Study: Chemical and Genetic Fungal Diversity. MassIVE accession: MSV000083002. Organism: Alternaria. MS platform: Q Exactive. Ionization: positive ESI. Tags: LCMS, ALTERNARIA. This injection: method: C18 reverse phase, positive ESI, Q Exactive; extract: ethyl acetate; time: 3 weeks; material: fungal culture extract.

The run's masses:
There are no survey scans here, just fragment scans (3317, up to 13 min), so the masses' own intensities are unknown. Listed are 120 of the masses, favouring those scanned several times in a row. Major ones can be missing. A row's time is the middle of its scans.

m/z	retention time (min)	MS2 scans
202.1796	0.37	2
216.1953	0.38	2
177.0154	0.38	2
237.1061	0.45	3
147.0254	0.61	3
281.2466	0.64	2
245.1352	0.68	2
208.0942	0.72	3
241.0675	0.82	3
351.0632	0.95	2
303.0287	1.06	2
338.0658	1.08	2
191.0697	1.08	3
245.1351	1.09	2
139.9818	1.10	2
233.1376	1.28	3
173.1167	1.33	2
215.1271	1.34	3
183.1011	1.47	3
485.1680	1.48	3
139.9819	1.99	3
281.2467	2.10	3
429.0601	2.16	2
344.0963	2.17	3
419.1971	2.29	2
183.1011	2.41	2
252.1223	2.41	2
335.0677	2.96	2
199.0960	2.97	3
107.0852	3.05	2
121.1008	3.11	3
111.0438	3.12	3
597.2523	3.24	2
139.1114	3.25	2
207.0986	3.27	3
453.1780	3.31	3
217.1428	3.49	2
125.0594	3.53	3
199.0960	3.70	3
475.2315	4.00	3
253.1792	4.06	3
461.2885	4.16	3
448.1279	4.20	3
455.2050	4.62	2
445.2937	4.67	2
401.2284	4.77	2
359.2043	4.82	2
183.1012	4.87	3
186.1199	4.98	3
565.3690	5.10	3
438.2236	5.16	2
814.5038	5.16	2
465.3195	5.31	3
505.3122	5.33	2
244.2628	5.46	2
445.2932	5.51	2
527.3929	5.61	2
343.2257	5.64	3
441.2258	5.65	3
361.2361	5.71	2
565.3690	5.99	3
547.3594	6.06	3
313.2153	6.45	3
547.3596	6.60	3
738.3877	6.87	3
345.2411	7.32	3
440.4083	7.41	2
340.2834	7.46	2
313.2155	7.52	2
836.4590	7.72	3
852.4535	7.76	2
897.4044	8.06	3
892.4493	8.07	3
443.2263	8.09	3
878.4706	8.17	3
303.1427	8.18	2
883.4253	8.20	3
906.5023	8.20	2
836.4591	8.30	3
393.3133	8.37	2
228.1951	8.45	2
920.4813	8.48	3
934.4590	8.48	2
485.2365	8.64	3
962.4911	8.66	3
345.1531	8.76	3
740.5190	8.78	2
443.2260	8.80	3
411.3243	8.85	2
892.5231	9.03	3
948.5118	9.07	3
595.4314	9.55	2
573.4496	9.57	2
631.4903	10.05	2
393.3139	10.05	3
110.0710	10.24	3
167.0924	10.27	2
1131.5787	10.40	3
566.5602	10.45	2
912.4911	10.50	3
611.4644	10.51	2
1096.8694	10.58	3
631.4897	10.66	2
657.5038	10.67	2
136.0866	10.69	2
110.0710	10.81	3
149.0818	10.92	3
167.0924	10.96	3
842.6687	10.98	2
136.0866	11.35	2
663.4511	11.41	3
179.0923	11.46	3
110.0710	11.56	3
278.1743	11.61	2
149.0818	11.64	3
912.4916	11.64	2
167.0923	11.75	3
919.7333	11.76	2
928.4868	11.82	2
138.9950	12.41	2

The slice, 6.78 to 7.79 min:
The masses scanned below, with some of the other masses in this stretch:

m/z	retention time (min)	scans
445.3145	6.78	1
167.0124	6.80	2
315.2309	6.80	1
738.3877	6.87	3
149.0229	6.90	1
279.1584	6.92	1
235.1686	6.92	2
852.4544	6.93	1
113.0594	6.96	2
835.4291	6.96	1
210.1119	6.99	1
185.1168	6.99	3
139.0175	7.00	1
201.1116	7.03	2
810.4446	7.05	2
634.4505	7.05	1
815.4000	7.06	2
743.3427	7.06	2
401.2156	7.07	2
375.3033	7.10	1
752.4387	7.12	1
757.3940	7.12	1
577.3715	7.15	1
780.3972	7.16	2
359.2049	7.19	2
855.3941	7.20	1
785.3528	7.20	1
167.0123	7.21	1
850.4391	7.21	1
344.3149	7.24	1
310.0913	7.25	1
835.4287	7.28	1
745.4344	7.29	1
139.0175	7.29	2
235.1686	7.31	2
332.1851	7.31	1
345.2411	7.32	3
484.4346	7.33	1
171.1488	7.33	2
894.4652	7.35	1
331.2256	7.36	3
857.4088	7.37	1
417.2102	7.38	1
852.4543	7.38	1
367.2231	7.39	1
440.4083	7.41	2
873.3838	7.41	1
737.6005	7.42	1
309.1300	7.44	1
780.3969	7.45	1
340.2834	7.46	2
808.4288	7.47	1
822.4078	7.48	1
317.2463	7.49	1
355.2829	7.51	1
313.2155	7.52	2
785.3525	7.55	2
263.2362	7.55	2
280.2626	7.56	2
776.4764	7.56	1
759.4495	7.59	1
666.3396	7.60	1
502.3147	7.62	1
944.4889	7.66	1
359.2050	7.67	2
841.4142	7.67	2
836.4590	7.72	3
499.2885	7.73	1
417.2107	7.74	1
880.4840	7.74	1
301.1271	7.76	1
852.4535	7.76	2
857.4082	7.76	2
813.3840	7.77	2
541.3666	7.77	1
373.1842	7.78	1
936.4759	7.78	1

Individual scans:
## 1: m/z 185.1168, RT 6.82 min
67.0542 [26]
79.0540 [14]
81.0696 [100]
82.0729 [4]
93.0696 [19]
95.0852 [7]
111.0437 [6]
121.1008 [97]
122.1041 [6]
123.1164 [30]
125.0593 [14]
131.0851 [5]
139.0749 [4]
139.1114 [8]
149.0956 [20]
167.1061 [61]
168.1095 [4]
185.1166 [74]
Likely formula C10H16O3 ([M+H]+, ion C10H17O3+).
Assigned peaks:
185.1166: precursor
167.1061: C10H15O2+ (H2O lost)
149.0956: C10H13O+ (2 H2O lost)
139.1114: C9H15O+ (CH2O2 lost)
139.0749: C8H11O2+ (C2H6O lost)
131.0851: C10H11+ (3 H2O lost)
125.0593: C7H9O2+ (C3H8O lost)
123.1164: C9H15+ (CH2O3 lost)
111.0437: C6H7O2+ (C4H10O lost)
95.0852: C7H11+ (C3H6O3 lost)
93.0696: C7H9+ (C3H8O3 lost)
81.0696: C6H9+ (C4H8O3 lost)
79.0540: C6H7+ (C4H10O3 lost)
67.0542: C5H7+ (C5H10O3 lost)

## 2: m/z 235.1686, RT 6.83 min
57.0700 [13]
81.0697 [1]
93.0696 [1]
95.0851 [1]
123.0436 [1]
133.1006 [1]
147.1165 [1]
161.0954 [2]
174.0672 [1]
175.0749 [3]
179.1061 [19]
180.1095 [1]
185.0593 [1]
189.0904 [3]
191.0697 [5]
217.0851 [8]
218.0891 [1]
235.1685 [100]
Likely formula C15H22O2 ([M+H]+, ion C15H23O2+).
Assigned peaks:
235.1685: precursor
179.1061: C11H15O2+ (C4H8 lost)
161.0954: C11H13O+ (C4H10O lost)
123.0436: C7H7O2+ (C8H16 lost)
95.0851: C7H11+ (C8H12O2 lost)
57.0700: C4H9+ (C11H14O2 lost)
Possible structures for C15H22O2 [M+H]+ (probability):
3,5-Ditert-butyl-4-hydroxybenzaldehyde, CC(C)(C)c1cc(C=O)cc(C(C)(C)C)c1O (39%)
3,5-Di-tert-butylsalicylaldehyde, CC(C)(C)c1cc(C=O)c(O)c(C(C)(C)C)c1 (19%)
3,5-Di-tert-butylbenzoic acid, CC(C)(C)c1cc(C(=O)O)cc(C(C)(C)C)c1 (4%)
not listed (38%)

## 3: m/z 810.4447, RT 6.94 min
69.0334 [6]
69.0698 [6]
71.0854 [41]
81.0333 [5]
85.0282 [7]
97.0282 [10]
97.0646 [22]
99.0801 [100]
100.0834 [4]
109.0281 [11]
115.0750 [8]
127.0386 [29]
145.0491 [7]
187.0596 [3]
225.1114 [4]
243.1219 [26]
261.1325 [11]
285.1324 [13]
Likely formula C38H64O17 ([M+NH4]+, ion C38H68NO17+). Likely class: Saccharolipids.
Assigned peaks:
285.1324: C14H21O6+
261.1325: C12H21O6+
243.1219: C12H19O5+
225.1114: C12H17O4+
145.0491: C6H9O4+
127.0386: C6H7O3+
115.0750: C6H11O2+
109.0281: C6H5O2+
99.0801: C6H11O+
97.0646: C6H9O+
97.0282: C5H5O2+
85.0282: C4H5O2+
81.0333: C5H5O+
71.0854: C5H11+
69.0698: C5H9+
69.0334: C4H5O+

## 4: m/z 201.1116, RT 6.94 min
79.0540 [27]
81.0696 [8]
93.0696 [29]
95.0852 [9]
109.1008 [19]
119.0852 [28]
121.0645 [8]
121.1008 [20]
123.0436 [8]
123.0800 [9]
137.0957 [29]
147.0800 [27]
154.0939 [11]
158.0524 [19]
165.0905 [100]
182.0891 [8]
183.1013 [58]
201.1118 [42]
Composition C10H17O4+; not identified further.
Assigned peaks:
201.1118: precursor
183.1013: C10H15O3+ (H2O lost)
165.0905: C10H13O2+ (2 H2O lost)
147.0800: C10H11O+ (3 H2O lost)
137.0957: C9H13O+ (CH2O2 + H2O lost)
123.0800: C8H11O+ (C2H6O3 lost)
123.0436: C7H7O2+
121.0645: C8H9O+
119.0852: C9H11+
109.1008: C8H13+ (C2H4O4 lost)
95.0852: C7H11+ (C3H6O4 lost)
93.0696: C7H9+ (C3H8O4 lost)
81.0696: C6H9+ (C4H8O4 lost)
79.0540: C6H7+ (C4H10O4 lost)

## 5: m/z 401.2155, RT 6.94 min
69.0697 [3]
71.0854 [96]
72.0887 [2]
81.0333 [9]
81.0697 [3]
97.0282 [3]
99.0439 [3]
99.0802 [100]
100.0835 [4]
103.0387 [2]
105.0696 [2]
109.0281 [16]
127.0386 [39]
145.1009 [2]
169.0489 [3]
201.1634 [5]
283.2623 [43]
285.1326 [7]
Likely formula C20H32O8 ([M+H]+, ion C20H33O8+).
Assigned peaks:
285.1326: C14H21O6+ (C6H12O2 lost)
201.1634: C15H21+
127.0386: C6H7O3+
109.0281: C6H5O2+
99.0802: C6H11O+
81.0333: C5H5O+
71.0854: C5H11+

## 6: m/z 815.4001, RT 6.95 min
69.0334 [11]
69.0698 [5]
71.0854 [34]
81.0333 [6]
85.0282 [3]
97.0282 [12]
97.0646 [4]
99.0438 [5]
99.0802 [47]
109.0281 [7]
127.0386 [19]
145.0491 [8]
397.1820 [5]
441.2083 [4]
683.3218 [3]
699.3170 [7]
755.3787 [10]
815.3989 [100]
Comes out with scan 3, and together they fit one molecule, C38H64O17, as [M+NH4]+ there and [M+Na]+ here. That would make the ion C38H64NaO17+.
Assigned peaks:
815.3989: precursor
755.3787: C36H60NaO15+ (C2H4O2 lost)
699.3170: C32H52NaO15+ (C6H12O2 lost)
683.3218: C32H52NaO14+ (C6H12O3 lost)
441.2083: C20H34NaO9+
397.1820: C18H30NaO8+
145.0491: C6H9O4+
127.0386: C6H7O3+
109.0281: C6H5O2+
99.0802: C6H11O+
99.0438: C5H7O2+
97.0646: C6H9O+
97.0282: C5H5O2+
85.0282: C4H5O2+
81.0333: C5H5O+
71.0854: C5H11+
69.0698: C5H9+
69.0334: C4H5O+

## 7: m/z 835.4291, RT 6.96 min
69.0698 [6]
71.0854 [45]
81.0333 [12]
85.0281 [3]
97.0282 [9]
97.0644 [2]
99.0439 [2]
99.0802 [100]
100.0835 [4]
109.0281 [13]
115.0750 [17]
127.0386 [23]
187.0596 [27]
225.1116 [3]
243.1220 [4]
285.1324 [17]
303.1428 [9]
Ion formula probably C40H67O18+.
Assigned peaks:
303.1428: C14H23O7+
285.1324: C14H21O6+
187.0596: C8H11O5+
127.0386: C6H7O3+
115.0750: C6H11O2+
109.0281: C6H5O2+
99.0802: C6H11O+
97.0282: C5H5O2+
81.0333: C5H5O+
71.0854: C5H11+
69.0698: C5H9+

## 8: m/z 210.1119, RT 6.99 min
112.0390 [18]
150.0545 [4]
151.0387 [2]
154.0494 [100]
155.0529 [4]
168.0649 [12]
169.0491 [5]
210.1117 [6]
Likely formula C11H15NO3 ([M+H]+, ion C11H16NO3+).
Assigned peaks:
210.1117: precursor
168.0649: C8H10NO3+ (C3H6 lost)
154.0494: C7H8NO3+ (C4H8 lost)
150.0545: C8H8NO2+ (C3H8O lost)
112.0390: C5H6NO2+ (C6H10O lost)

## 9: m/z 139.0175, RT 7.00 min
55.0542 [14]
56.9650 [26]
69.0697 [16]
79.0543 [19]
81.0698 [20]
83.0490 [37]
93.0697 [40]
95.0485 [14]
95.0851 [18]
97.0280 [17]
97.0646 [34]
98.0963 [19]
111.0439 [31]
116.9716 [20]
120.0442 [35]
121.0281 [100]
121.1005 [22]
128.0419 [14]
By mass alone: 55.0542 C4H7+.

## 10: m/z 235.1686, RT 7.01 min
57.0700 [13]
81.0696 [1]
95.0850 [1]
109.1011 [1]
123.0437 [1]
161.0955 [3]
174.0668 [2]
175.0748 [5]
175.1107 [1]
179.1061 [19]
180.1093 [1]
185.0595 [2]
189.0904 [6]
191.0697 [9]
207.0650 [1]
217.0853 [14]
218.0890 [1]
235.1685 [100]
Likely formula C15H22O2 ([M+H]+, ion C15H23O2+).

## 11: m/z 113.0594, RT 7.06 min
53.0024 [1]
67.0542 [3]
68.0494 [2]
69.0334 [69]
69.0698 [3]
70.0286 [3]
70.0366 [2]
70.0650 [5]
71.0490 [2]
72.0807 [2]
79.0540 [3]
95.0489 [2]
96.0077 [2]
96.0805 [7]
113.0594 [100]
[M+H-H2O]+ of C6H10O3; best candidate, uncertain: (Hydroxyethyl)methacrylate, C=C(C)C(=O)OCCO.
Assigned peaks:
113.0594: precursor
69.0698: C5H9+ (CO2 lost)
69.0334: C4H5O+ (C2H4O lost)
67.0542: C5H7+ (CH2O2 lost)
Possible structures for C6H10O3 [M+H-H2O]+ (probability):
(Hydroxyethyl)methacrylate, C=C(C)C(=O)OCCO (67%)
not listed (33%)

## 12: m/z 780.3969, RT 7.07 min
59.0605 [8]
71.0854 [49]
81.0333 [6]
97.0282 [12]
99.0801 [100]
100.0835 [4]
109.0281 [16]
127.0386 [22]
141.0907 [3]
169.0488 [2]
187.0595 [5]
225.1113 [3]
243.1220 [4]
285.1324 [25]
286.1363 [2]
Ion formula probably C36H62NO17+.
Assigned peaks:
285.1324: C14H21O6+
243.1220: C12H19O5+
187.0595: C8H11O5+
127.0386: C6H7O3+
109.0281: C6H5O2+
99.0801: C6H11O+
97.0282: C5H5O2+
81.0333: C5H5O+
71.0854: C5H11+

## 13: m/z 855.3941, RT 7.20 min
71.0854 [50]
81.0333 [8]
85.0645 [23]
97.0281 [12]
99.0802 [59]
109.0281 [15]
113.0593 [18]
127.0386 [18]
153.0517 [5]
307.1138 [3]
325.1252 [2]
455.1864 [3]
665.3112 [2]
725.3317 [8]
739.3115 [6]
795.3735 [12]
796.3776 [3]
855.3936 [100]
Ion formula probably C40H64NaO18+. Another ion of the same compound would help confirm this.
Assigned peaks:
855.3936: precursor
795.3735: C38H60NaO16+ (C2H4O2 lost)
739.3115: C34H52NaO16+ (C6H12O2 lost)
725.3317: C34H54NaO15+ (C6H10O3 lost)
665.3112: C32H50NaO13+ (C8H14O5 lost)
455.1864: C20H32NaO10+
325.1252: C14H22NaO7+
307.1138: C14H20NaO6+
153.0517: C6H10NaO3+
127.0386: C6H7O3+
113.0593: C6H9O2+
109.0281: C6H5O2+
99.0802: C6H11O+
97.0281: C5H5O2+
85.0645: C5H9O+
81.0333: C5H5O+
71.0854: C5H11+

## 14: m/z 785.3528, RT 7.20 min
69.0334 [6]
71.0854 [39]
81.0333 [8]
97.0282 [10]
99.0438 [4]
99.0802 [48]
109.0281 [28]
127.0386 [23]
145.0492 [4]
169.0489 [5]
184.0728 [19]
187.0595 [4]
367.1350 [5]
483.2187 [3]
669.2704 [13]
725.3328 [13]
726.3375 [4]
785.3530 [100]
Mass differences fit C2H4O2 to 725.3328. By mass alone: 169.0489 C8H9O4+, 145.0492 C6H9O4+, 127.0386 C6H7O3+, 109.0281 C6H5O2+, 99.0802 C6H11O+, 99.0438 C5H7O2+, 97.0282 C5H5O2+, 81.0333 C5H5O+, 71.0854 C5H11+, 69.0334 C4H5O+.

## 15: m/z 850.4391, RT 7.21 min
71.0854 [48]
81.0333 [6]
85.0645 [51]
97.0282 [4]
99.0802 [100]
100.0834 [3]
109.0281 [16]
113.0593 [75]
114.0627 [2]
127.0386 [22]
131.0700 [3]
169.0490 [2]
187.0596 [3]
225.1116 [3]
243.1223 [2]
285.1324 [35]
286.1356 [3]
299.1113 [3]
Ion formula probably C40H68NO18+. Another ion of the same compound would help confirm this.
Assigned peaks:
285.1324: C14H21O6+
127.0386: C6H7O3+
113.0593: C6H9O2+
109.0281: C6H5O2+
99.0802: C6H11O+
97.0282: C5H5O2+
85.0645: C5H9O+
81.0333: C5H5O+
71.0854: C5H11+

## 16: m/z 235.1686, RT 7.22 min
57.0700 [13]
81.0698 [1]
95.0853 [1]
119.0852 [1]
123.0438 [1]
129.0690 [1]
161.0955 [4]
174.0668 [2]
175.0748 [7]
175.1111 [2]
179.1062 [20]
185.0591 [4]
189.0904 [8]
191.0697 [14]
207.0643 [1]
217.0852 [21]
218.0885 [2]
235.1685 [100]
Likely formula C15H22O2 ([M+H]+, ion C15H23O2+).

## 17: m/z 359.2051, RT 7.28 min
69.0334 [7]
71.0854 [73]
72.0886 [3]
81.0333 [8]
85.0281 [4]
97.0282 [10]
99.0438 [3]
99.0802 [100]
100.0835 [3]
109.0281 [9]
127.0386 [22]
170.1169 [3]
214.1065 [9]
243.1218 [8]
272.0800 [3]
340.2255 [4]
Composition C18H31O7+; not identified further. This scan alone may not settle the call.
Assigned peaks:
243.1218: C12H19O5+ (C6H12O2 lost)
127.0386: C6H7O3+
109.0281: C6H5O2+
99.0802: C6H11O+
97.0282: C5H5O2+
85.0281: C4H5O2+
81.0333: C5H5O+
71.0854: C5H11+
69.0334: C4H5O+

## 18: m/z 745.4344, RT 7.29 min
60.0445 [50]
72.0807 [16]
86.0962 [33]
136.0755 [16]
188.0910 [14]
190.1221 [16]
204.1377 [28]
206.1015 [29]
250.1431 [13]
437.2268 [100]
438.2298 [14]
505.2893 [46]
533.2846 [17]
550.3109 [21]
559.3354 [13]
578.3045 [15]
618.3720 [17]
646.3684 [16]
Likely formula C39H60N4O10 ([M+H]+, ion C39H61N4O10+). Likely class: Peptidomimetics.
Assigned peaks:
646.3684: C34H52N3O9+ (C5H9NO lost)
618.3720: C33H52N3O8+ (C6H9NO2 lost)
578.3045: C29H44N3O9+ (C10H17NO lost)
559.3354: C31H47N2O7+ (C8H14N2O3 lost)
550.3109: C28H44N3O8+ (C11H17NO2 lost)
533.2846: C28H41N2O8+
505.2893: C27H41N2O7+
437.2268: C22H33N2O7+
250.1431: C14H20NO3+
206.1015: C8H16NO5+
204.1377: C13H18NO+
190.1221: C12H16NO+
188.0910: C8H14NO4+
136.0755: C8H10NO+
86.0962: C5H12N+
72.0807: C4H10N+
60.0445: C2H6NO+

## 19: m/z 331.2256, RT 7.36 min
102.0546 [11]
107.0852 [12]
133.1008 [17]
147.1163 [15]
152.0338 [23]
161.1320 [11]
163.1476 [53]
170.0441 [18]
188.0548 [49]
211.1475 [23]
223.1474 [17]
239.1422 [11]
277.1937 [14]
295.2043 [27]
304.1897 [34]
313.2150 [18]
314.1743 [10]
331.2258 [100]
Likely formula C21H30O3 ([M+H]+, ion C21H31O3+).
Assigned peaks:
331.2258: precursor
313.2150: C21H29O2+ (H2O lost)
295.2043: C21H27O+ (2 H2O lost)
277.1937: C21H25+ (3 H2O lost)
211.1475: C16H19+ (C5H12O3 lost)
163.1476: C12H19+ (C9H12O3 lost)
161.1320: C12H17+ (C9H14O3 lost)
147.1163: C11H15+ (C10H16O3 lost)
133.1008: C10H13+ (C11H18O3 lost)
107.0852: C8H11+

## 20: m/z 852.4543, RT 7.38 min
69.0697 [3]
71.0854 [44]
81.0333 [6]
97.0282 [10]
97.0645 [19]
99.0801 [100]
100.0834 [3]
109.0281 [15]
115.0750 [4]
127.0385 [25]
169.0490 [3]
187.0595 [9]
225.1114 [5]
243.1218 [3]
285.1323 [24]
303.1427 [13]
By mass alone: 127.0385 C6H7O3+, 109.0281 C6H5O2+, 99.0801 C6H11O+, 97.0645 C6H9O+, 97.0282 C5H5O2+, 81.0333 C5H5O+, 71.0854 C5H11+.

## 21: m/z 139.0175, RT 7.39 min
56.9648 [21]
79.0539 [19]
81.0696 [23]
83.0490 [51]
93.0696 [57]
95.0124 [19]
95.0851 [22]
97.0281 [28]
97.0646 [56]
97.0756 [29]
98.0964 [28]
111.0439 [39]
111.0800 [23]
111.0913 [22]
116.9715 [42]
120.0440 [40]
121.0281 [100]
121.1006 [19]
Unknown.

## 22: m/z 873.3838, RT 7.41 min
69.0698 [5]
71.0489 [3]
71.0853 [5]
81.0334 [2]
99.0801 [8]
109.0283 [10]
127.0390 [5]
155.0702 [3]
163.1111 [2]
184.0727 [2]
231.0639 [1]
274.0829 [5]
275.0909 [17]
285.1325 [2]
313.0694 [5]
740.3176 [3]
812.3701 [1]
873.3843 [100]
By mass alone: 163.1111 C11H15O+, 155.0702 C8H11O3+, 127.0390 C6H7O3+, 109.0283 C6H5O2+, 99.0801 C6H11O+, 81.0334 C5H5O+, 71.0853 C5H11+, 71.0489 C4H7O+, 69.0698 C5H9+.

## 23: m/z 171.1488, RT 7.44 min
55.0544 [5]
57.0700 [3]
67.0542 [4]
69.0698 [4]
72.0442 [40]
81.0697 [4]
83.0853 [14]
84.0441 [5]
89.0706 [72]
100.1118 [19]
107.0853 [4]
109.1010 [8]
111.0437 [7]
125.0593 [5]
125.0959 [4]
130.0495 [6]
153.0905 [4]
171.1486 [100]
[M+H]+ of C9H18N2O; best candidate, uncertain: 3-Cyclohexyl-1,1-dimethylurea, CN(C)C(=O)NC1CCCCC1.
Assigned peaks:
171.1486: precursor
125.0959: C8H13O+ (CH6N2 lost)
109.1010: C8H13+ (CH6N2O lost)
107.0853: C8H11+
100.1118: C6H14N+ (C3H5NO lost)
89.0706: C3H9N2O+ (C6H10 lost)
84.0441: C4H6NO+ (C5H13N lost)
83.0853: C6H11+ (C3H8N2O lost)
81.0697: C6H9+ (C3H10N2O lost)
72.0442: C3H6NO+ (C6H13N lost)
69.0698: C5H9+ (C4H10N2O lost)
67.0542: C5H7+ (C4H12N2O lost)
57.0700: C4H9+ (C5H10N2O lost)
55.0544: C4H7+ (C5H12N2O lost)
Possible structures for C9H18N2O [M+H]+ (probability):
3-Cyclohexyl-1,1-dimethylurea, CN(C)C(=O)NC1CCCCC1 (60%)
not listed (40%)

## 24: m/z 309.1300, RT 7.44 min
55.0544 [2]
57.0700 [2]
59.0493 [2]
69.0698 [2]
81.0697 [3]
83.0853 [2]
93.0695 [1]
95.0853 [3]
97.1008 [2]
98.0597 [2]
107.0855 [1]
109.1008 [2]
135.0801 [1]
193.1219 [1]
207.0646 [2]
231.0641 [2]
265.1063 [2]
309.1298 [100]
Ion formula probably C14H22NaO6+. This scan alone may not settle the call.
Assigned peaks:
309.1298: precursor
207.0646: C11H11O4+
193.1219: C12H17O2+ (C2H5NaO4 lost)
135.0801: C9H11O+ (C5H11NaO5 lost)
109.1008: C8H13+
107.0855: C8H11+
97.1008: C7H13+
95.0853: C7H11+
93.0695: C7H9+
83.0853: C6H11+
81.0697: C6H9+
69.0698: C5H9+
59.0493: C3H7O+
57.0700: C4H9+
55.0544: C4H7+

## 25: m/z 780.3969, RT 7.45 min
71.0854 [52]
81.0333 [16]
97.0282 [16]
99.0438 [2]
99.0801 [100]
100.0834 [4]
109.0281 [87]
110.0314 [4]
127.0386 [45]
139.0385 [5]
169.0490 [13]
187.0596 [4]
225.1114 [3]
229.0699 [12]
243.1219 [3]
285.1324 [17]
Ion formula probably C36H62NO17+.
Assigned peaks:
285.1324: C14H21O6+
229.0699: C10H13O6+
169.0490: C8H9O4+
139.0385: C7H7O3+
127.0386: C6H7O3+
109.0281: C6H5O2+
99.0801: C6H11O+
97.0282: C5H5O2+
81.0333: C5H5O+
71.0854: C5H11+

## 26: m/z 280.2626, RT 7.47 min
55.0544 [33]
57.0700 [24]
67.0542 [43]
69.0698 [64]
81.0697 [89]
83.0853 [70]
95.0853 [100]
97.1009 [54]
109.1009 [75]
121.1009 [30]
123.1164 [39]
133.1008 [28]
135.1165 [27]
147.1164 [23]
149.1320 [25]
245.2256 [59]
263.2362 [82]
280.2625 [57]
A weak lead: FA 18:2 amide, C18H33NO, [M+H]+.
Assigned peaks:
280.2625: precursor
263.2362: C18H31O+ (NH3 lost)
245.2256: C18H29+ (H2O + NH3 lost)
149.1320: C11H17+ (C7H17NO lost)
147.1164: C11H15+
135.1165: C10H15+ (C8H19NO lost)
133.1008: C10H13+
123.1164: C9H15+ (C9H19NO lost)
109.1009: C8H13+ (C10H21NO lost)
97.1009: C7H13+ (C11H21NO lost)
95.0853: C7H11+ (C11H23NO lost)
83.0853: C6H11+ (C12H23NO lost)
81.0697: C6H9+ (C12H25NO lost)
69.0698: C5H9+
67.0542: C5H7+
57.0700: C4H9+
55.0544: C4H7+

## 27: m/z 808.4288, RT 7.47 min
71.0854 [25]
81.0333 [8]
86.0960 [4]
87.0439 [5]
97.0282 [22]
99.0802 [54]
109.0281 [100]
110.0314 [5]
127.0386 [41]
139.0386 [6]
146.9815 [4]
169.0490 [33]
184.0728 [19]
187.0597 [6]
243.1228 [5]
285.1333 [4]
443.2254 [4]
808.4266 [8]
Likely formula C38H62O17 ([M+NH4]+, ion C38H66NO17+). This scan alone may not settle the call.
Assigned peaks:
808.4266: precursor
443.2254: C22H35O9+
243.1228: C12H19O5+
187.0597: C8H11O5+
169.0490: C8H9O4+
139.0386: C7H7O3+
127.0386: C6H7O3+
109.0281: C6H5O2+
99.0802: C6H11O+
97.0282: C5H5O2+
87.0439: C4H7O2+
81.0333: C5H5O+
71.0854: C5H11+

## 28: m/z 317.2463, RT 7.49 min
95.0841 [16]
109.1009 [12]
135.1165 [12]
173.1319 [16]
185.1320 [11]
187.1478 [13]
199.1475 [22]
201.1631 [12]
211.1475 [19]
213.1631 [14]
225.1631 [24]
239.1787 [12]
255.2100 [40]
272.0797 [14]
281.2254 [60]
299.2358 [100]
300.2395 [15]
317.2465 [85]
Likely formula C21H32O2 ([M+H]+, ion C21H33O2+).
Assigned peaks:
317.2465: precursor
299.2358: C21H31O+ (H2O lost)
281.2254: C21H29+ (2 H2O lost)
255.2100: C19H27+ (C2H6O2 lost)
239.1787: C18H23+
213.1631: C16H21+ (C5H12O2 lost)
201.1631: C15H21+ (C6H12O2 lost)
199.1475: C15H19+ (C6H14O2 lost)
187.1478: C14H19+ (C7H14O2 lost)
185.1320: C14H17+ (C7H16O2 lost)
173.1319: C13H17+ (C8H16O2 lost)
135.1165: C10H15+ (C11H18O2 lost)
109.1009: C8H13+
Possible structures for C21H32O2 [M+H]+ (probability):
5beta-pregnan-3,20-dione, CC(=O)C1CCC2C3CCC4CC(=O)CCC4(C)C3CCC12C (16%)
CC12CCC(O)CC1=CCC1C2CCC2(C)C(CC=O)CCC12 (4%)
not listed (80%)

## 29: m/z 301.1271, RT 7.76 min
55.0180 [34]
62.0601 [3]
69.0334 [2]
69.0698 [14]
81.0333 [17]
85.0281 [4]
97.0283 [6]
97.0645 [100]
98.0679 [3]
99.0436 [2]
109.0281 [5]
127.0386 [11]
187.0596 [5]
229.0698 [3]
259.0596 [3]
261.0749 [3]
Composition C14H21O7+; not identified further.
Assigned peaks:
187.0596: C8H11O5+ (C6H10O2 lost)
127.0386: C6H7O3+ (C8H14O4 lost)
109.0281: C6H5O2+ (C8H16O5 lost)
97.0645: C6H9O+
97.0283: C5H5O2+
85.0281: C4H5O2+
81.0333: C5H5O+
69.0698: C5H9+
55.0180: C3H3O+

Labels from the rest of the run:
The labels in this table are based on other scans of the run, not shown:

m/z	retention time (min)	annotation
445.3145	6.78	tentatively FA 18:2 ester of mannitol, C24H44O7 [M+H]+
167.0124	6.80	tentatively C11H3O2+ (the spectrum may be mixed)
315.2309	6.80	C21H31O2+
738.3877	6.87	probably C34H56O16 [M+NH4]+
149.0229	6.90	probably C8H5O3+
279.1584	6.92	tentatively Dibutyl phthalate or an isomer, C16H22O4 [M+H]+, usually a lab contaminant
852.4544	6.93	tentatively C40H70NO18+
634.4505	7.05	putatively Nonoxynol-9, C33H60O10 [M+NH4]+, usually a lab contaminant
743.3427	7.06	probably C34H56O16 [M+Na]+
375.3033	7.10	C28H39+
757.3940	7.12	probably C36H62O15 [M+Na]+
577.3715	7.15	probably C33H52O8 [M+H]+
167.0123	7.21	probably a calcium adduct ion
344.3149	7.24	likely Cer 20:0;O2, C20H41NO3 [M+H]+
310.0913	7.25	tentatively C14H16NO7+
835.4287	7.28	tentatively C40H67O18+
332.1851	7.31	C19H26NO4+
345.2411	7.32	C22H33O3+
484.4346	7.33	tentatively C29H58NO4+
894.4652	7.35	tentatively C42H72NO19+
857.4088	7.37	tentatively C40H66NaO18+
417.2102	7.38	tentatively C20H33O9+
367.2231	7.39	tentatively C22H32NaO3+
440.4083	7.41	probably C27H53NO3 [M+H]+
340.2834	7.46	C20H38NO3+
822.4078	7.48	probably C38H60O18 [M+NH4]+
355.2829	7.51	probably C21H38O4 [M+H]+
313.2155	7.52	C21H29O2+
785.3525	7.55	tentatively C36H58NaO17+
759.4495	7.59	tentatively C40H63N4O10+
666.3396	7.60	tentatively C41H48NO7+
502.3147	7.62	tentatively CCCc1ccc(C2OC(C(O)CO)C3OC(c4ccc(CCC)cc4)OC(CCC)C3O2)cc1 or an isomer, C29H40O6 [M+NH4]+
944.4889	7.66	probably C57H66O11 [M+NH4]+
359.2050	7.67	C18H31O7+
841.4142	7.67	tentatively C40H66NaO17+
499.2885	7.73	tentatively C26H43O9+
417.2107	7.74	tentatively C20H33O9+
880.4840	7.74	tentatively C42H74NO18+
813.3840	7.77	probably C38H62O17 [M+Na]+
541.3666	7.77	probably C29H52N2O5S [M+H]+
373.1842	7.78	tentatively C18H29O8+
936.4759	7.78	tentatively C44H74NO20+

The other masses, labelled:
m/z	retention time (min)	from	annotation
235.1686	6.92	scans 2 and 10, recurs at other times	probably C15H22O2 [M+H]+ (perhaps background, or a peak's tail)
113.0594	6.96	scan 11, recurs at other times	tentatively (Hydroxyethyl)methacrylate, C6H10O3 [M+H-H2O]+, usually a lab contaminant (perhaps background, or a peak's tail)
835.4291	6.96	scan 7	tentatively C40H67O18+
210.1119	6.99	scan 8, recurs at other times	probably C11H15NO3 [M+H]+ (perhaps background, or a peak's tail)
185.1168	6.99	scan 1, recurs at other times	probably C10H16O3 [M+H]+ (perhaps background, or a peak's tail)
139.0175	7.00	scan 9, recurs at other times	no label (perhaps background, or a peak's tail)
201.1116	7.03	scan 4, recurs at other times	C10H17O4+ (perhaps background, or a peak's tail)
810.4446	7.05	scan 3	probably C38H64O17 [M+NH4]+
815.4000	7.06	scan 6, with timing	probably [M+Na]+ of the molecule that gives 810.4446 (C38H64O17)
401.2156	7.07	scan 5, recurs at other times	probably C20H32O8 [M+H]+ (perhaps background, or a peak's tail)
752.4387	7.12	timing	probably [M+NH4]+ of the molecule that gives 757.3940 (C36H62O15)
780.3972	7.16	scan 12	tentatively C36H62NO17+
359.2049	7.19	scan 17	probably C18H31O7+
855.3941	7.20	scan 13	tentatively C40H64NaO18+
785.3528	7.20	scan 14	no label
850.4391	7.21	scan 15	tentatively C40H68NO18+
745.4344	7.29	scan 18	probably C39H60N4O10 [M+H]+
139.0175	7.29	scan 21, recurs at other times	no label (perhaps background, or a peak's tail)
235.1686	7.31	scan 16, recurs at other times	probably C15H22O2 [M+H]+ (perhaps background, or a peak's tail)
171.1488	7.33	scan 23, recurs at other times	tentatively 3-Cyclohexyl-1,1-dimethylurea, C9H18N2O [M+H]+ (perhaps background, or a peak's tail)
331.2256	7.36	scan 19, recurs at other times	probably C21H30O3 [M+H]+ (perhaps background, or a peak's tail)
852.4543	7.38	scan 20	no label
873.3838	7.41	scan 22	no label
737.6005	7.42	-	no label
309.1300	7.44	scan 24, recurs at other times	tentatively C14H22NaO6+ (perhaps background, or a peak's tail)
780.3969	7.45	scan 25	tentatively C36H62NO17+
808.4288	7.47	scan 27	probably C38H62O17 [M+NH4]+
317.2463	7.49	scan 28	probably C21H32O2 [M+H]+
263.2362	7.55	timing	probably [M+H-NH3]+ of the molecule that gives 280.2626 (tentatively FA 18:2 amide)
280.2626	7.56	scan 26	tentatively FA 18:2 amide, C18H33NO [M+H]+
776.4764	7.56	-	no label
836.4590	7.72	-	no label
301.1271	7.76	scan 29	C14H21O7+
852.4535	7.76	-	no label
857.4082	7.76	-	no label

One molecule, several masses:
- At 7.05 min, 2 masses probably come from one molecule, C38H64O17: 810.4446 [M+NH4]+ and 815.4000 [M+Na]+.
- At 7.12 min, 2 masses probably come from one molecule, C36H62O15: 757.3940 [M+Na]+ and 752.4387 [M+NH4]+.
- At 7.56 min, 2 masses probably come from one molecule, tentatively FA 18:2 amide (C18H33NO): 280.2626 [M+H]+ and 263.2362 [M+H-NH3]+.